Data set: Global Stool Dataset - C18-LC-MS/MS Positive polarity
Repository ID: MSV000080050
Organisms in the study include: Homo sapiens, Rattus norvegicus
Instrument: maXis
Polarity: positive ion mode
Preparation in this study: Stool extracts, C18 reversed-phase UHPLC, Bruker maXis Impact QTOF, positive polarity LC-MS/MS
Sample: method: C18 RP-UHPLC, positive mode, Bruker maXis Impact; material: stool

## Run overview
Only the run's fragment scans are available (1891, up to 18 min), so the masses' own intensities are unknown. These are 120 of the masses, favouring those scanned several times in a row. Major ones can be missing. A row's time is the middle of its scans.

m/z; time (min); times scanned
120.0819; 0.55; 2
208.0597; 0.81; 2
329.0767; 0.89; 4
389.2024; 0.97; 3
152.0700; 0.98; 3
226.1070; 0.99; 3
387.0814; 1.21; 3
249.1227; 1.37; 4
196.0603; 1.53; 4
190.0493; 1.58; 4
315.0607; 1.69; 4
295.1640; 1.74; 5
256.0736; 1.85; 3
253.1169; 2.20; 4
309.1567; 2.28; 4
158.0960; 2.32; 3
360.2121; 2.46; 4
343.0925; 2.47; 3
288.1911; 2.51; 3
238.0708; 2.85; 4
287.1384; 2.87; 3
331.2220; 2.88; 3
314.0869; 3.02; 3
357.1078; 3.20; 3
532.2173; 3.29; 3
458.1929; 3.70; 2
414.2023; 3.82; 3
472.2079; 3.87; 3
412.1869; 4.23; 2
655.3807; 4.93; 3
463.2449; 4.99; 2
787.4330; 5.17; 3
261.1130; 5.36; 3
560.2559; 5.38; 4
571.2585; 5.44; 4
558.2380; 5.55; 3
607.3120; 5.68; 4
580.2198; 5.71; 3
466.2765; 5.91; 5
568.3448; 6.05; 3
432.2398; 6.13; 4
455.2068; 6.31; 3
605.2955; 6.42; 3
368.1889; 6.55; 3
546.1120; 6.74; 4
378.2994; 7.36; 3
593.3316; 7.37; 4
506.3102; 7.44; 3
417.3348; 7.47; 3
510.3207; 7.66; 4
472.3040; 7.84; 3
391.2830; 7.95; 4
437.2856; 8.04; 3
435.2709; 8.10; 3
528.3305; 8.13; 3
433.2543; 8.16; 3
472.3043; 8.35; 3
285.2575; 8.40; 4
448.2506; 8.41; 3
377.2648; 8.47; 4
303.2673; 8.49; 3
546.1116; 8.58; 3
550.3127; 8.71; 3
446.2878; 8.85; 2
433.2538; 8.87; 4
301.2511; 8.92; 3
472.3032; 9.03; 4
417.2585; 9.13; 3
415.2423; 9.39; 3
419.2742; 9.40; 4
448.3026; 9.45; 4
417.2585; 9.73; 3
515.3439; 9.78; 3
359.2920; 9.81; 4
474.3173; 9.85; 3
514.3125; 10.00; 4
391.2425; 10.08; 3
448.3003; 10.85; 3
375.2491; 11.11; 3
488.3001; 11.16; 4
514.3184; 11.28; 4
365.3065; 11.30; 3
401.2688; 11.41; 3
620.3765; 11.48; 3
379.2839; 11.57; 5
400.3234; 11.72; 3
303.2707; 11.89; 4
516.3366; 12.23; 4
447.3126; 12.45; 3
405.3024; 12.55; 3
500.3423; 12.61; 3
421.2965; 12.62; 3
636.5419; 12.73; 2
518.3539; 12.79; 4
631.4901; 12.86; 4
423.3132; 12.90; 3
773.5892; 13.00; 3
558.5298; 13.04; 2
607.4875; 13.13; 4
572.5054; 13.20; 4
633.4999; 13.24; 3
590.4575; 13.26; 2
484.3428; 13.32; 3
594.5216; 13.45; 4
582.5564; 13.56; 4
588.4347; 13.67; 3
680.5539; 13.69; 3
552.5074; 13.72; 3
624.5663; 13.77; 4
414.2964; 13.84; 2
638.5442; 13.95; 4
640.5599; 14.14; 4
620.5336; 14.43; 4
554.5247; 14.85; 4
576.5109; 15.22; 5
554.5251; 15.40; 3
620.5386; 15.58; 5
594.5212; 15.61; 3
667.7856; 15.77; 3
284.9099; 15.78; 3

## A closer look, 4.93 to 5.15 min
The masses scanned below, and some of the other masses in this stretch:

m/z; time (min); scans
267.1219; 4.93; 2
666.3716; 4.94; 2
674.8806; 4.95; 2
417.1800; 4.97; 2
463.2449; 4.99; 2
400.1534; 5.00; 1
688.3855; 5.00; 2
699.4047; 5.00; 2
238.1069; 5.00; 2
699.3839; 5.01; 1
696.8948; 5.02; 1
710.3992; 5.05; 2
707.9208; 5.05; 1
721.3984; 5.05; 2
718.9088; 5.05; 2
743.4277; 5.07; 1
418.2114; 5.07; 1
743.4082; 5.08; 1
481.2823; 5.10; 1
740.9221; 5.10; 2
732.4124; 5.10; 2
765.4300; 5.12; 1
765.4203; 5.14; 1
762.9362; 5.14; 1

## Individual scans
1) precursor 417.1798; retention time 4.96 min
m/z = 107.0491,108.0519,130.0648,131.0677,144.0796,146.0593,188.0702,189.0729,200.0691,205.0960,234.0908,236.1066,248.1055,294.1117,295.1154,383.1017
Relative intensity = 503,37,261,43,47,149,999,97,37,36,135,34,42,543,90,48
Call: C25H25N2O4+; most likely C25H24N2O4 as [M+H]+. No structure assigned.
Peak formulas, by exact mass:
- 294.1117 = C18H16NO3+
- 248.1055 = C17H14NO+
- 234.0908 = C16H12NO+
- 188.0702 = C11H10NO2+
- 146.0593 = C9H8NO+
- 144.0796 = C10H10N+
- 130.0648 = C9H8N+
- 107.0491 = C7H7O+

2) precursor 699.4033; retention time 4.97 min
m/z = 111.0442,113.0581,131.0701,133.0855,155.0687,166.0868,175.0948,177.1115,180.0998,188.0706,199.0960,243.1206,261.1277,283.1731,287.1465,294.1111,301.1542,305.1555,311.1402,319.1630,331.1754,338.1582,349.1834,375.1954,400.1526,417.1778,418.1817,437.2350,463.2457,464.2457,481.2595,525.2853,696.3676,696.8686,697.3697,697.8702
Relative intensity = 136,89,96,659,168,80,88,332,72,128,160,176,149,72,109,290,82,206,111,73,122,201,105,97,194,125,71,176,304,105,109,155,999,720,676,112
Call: By mass alone: 131.0701 C6H11O3+, 111.0442 C6H7O2+.

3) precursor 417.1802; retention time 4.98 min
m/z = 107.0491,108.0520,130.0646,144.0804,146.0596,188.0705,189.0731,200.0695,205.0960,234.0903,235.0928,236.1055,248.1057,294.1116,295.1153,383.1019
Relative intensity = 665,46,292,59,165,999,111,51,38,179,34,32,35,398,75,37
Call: C25H25N2O4+; most likely C25H24N2O4 as [M+H]+. No structure assigned.
Peak formulas, by exact mass:
- 294.1116 = C18H16NO3+
- 234.0903 = C16H12NO+
- 200.0695 = C12H10NO2+
- 188.0705 = C11H10NO2+
- 146.0596 = C9H8NO+
- 144.0804 = C10H10N+
- 130.0646 = C9H8N+
- 107.0491 = C7H7O+

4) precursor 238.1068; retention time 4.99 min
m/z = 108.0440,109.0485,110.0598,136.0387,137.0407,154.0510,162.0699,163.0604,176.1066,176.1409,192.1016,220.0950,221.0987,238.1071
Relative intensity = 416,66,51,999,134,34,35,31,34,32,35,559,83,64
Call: Level 3: related to the [M+H]+ ion of N-Acetyl Mesalazine, CC(=O)Nc1ccc(O)c(C(=O)O)c1, with +C3H6 (+42.0470 Da). That gives C12H15NO4 ([M+H]+). The formula is firmer than the structure.
Peak formulas, by exact mass:
- 238.1071 = C12H16NO4+ (precursor)
- 220.0950 = C12H14NO3+
- 192.1016 = C11H14NO2+
- 136.0387 = C7H6NO2+
- 108.0440 = C6H6NO+

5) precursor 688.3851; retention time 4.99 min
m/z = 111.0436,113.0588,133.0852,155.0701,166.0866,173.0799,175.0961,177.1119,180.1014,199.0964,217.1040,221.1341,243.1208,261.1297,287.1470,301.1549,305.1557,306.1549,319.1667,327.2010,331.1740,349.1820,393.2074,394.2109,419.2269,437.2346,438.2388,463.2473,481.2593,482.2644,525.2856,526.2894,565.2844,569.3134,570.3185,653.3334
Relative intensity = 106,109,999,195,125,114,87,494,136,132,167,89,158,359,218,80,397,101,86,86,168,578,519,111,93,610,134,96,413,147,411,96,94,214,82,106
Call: By mass alone: 166.0866 C9H12NO2+, 155.0701 C8H11O3+.

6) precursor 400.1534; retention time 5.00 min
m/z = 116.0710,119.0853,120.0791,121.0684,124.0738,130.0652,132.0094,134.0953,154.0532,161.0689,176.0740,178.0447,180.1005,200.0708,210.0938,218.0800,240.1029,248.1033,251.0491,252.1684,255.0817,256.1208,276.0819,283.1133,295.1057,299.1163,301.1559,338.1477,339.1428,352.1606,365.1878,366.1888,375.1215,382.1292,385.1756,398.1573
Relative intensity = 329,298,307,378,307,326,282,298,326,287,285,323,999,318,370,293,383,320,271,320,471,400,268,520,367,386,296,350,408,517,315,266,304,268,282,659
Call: Composition C25H22NO4+; not identified further. Another ion of the same compound would help confirm this. Some main peaks are unassigned, so the spectrum may be mixed.

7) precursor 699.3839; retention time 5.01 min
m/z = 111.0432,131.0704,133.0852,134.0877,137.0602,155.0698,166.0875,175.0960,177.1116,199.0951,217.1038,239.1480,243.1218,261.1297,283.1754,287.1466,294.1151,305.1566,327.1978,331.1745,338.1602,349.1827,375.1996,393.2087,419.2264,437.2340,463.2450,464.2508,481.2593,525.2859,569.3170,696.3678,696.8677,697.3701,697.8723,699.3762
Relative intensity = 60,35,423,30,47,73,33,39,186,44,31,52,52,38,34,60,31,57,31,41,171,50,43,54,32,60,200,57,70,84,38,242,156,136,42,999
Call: By mass alone: 137.0602 C8H9O2+, 131.0704 C6H11O3+.

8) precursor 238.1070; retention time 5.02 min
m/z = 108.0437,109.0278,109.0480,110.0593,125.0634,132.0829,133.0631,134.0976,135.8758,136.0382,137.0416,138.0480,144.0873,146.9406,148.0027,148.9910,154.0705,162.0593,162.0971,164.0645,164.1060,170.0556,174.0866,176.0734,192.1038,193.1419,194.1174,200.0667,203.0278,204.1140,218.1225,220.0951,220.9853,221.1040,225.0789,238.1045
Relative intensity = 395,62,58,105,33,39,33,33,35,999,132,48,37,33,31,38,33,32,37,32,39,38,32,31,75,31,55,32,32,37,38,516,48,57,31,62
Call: C12H16NO4+; most likely C12H15NO4 as [M+H]+. No structure assigned. Class: Benzene and substituted derivatives.
Peak formulas, by exact mass:
- 238.1045 = C12H16NO4+ (precursor)
- 220.0951 = C12H14NO3+
- 194.1174 = C11H16NO2+
- 136.0382 = C7H6NO2+
- 110.0593 = C6H8NO+
- 109.0278 = C6H5O2+
- 108.0437 = C6H6NO+

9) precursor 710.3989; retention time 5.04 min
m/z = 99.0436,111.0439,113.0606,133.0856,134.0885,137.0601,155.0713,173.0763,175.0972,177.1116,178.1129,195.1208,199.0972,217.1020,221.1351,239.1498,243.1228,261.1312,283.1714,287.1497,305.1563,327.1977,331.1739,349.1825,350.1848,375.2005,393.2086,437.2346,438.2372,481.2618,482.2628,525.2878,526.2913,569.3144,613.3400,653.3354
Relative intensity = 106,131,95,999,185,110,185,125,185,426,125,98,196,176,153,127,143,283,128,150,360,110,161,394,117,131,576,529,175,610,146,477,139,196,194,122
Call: By mass alone: 137.0601 C8H9O2+, 111.0439 C6H7O2+.

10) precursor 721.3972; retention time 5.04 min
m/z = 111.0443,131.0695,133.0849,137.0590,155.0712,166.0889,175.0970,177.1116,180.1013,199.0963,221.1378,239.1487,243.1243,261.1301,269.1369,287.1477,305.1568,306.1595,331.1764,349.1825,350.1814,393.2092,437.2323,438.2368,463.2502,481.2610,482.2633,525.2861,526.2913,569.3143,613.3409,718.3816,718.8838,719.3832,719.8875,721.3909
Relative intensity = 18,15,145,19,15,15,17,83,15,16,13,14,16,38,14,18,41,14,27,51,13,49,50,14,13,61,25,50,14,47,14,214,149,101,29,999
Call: Best ion formula, uncertain: C43H53N4O6+. This scan alone may not settle the call.
Peak formulas, by exact mass:
- 721.3909 = C43H53N4O6+ (precursor)
- 613.3409 = C41H45N2O3+
- 569.3143 = C39H41N2O2+
- 481.2610 = C35H33N2+
- 393.2092 = C19H29N4O5+
- 349.1825 = C26H23N+•
- 180.1013 = C10H14NO2+
- 175.0970 = C9H11N4+
- 137.0590 = C8H9O2+
- 131.0695 = C6H11O3+
- 111.0443 = C6H7O2+

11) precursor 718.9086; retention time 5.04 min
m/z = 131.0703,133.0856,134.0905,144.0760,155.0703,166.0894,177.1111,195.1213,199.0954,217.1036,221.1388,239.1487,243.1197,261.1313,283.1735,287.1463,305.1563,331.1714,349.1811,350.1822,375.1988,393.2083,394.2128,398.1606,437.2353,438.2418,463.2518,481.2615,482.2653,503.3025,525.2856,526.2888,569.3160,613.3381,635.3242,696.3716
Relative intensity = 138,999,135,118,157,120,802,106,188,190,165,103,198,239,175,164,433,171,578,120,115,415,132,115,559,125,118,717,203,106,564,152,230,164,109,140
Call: By mass alone: 155.0703 C8H11O3+, 133.0856 C6H13O3+, 131.0703 C6H11O3+. Commonly read as 133.0856 (polyethylene glycol unit), though other structures fit.

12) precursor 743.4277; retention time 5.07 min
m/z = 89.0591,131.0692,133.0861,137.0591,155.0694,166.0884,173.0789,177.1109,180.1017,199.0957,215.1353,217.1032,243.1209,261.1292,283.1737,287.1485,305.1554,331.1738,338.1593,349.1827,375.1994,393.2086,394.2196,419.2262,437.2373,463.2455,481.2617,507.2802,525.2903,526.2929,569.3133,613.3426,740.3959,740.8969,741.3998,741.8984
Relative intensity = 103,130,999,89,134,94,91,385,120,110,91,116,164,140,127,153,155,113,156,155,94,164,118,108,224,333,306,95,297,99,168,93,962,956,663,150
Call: By mass alone: 133.0861 C6H13O3+, 89.0591 C4H9O2+. Commonly read as 133.0861 (polyethylene glycol unit), though other structures fit.

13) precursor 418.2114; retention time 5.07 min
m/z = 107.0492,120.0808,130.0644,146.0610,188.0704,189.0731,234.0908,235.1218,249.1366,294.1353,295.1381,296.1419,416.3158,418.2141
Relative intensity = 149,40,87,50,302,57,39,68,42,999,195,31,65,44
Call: By mass alone: 130.0644 C9H8N+, 107.0492 C7H7O+.

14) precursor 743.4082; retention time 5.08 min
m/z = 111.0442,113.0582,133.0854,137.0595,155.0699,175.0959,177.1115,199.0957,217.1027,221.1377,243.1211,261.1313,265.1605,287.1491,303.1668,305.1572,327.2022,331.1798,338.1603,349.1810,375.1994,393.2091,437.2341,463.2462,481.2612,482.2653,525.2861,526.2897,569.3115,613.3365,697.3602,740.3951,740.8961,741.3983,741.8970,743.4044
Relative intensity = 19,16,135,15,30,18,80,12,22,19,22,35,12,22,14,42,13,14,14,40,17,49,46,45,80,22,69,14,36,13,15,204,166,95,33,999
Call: By mass alone: 155.0699 C8H11O3+, 111.0442 C6H7O2+.

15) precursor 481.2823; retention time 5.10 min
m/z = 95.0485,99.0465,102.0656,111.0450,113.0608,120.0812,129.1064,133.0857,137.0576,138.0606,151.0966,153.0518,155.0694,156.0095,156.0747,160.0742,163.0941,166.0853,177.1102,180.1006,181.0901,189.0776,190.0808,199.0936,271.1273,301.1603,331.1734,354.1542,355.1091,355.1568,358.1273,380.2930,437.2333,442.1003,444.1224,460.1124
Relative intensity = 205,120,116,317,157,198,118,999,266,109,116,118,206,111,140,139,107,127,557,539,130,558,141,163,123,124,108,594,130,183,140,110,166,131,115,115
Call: By mass alone: 133.0857 C6H13O3+, 120.0812 C8H10N+. Commonly read as 133.0857 (polyethylene glycol unit), 120.0812 (phenylalanine immonium), though other structures fit.

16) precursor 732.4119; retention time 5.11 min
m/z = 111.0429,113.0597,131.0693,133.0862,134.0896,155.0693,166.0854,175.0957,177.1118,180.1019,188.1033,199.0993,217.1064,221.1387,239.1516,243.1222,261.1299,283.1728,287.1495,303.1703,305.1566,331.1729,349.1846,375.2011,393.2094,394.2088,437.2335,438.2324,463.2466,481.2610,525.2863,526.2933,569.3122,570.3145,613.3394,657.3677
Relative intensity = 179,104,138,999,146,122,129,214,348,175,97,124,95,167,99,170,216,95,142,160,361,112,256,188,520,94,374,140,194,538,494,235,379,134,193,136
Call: By mass alone: 133.0862 C6H13O3+, 113.0597 C6H9O2+. Commonly read as 133.0862 (polyethylene glycol unit), though other structures fit.

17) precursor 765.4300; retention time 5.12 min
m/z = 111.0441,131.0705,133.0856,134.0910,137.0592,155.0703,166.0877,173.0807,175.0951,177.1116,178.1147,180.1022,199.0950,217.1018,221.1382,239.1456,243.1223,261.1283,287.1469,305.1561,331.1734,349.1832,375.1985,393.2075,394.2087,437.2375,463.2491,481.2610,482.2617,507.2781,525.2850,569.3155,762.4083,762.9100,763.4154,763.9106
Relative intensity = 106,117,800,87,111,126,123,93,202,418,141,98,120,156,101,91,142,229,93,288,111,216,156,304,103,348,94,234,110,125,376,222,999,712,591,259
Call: By mass alone: 155.0703 C8H11O3+, 131.0705 C6H11O3+, 111.0441 C6H7O2+.

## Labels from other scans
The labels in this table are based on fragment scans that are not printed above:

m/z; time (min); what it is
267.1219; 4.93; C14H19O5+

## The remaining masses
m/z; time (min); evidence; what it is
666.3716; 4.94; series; likely a PEG-type polymer or detergent, one of a series 44.026 Da apart in neutral mass
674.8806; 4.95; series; likely a PEG-type polymer or detergent, one of a series 44.026 Da apart in neutral mass
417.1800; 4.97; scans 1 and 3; probably C25H24N2O4 [M+H]+
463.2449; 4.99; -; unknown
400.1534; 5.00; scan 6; probably C25H22NO4+ (the spectrum may be mixed)
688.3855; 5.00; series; likely a PEG-type polymer or detergent, one of a series 44.026 Da apart in neutral mass
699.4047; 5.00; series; likely a PEG-type polymer or detergent, one of a series 44.026 Da apart in neutral mass
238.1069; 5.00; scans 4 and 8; probably C12H15NO4 [M+H]+
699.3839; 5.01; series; likely a PEG-type polymer or detergent, one of a series 44.026 Da apart in neutral mass
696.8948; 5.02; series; likely a PEG-type polymer or detergent, one of a series 44.026 Da apart in neutral mass
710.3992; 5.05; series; likely a PEG-type polymer or detergent, one of a series 44.026 Da apart in neutral mass
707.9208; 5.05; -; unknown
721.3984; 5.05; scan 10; tentatively C43H53N4O6+
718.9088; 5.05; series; likely a PEG-type polymer or detergent, one of a series 44.026 Da apart in neutral mass
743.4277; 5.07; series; likely a PEG-type polymer or detergent, one of a series 44.026 Da apart in neutral mass
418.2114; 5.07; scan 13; unknown
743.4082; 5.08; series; likely a PEG-type polymer or detergent, one of a series 44.026 Da apart in neutral mass
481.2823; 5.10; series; likely a PEG-type polymer or detergent, one of a series 44.026 Da apart in neutral mass
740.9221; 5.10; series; likely a PEG-type polymer or detergent, one of a series 44.026 Da apart in neutral mass
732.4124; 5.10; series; likely a PEG-type polymer or detergent, one of a series 44.026 Da apart in neutral mass
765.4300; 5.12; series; likely a PEG-type polymer or detergent, one of a series 44.026 Da apart in neutral mass
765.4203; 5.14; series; likely a PEG-type polymer or detergent, one of a series 44.026 Da apart in neutral mass
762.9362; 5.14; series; likely a PEG-type polymer or detergent, one of a series 44.026 Da apart in neutral mass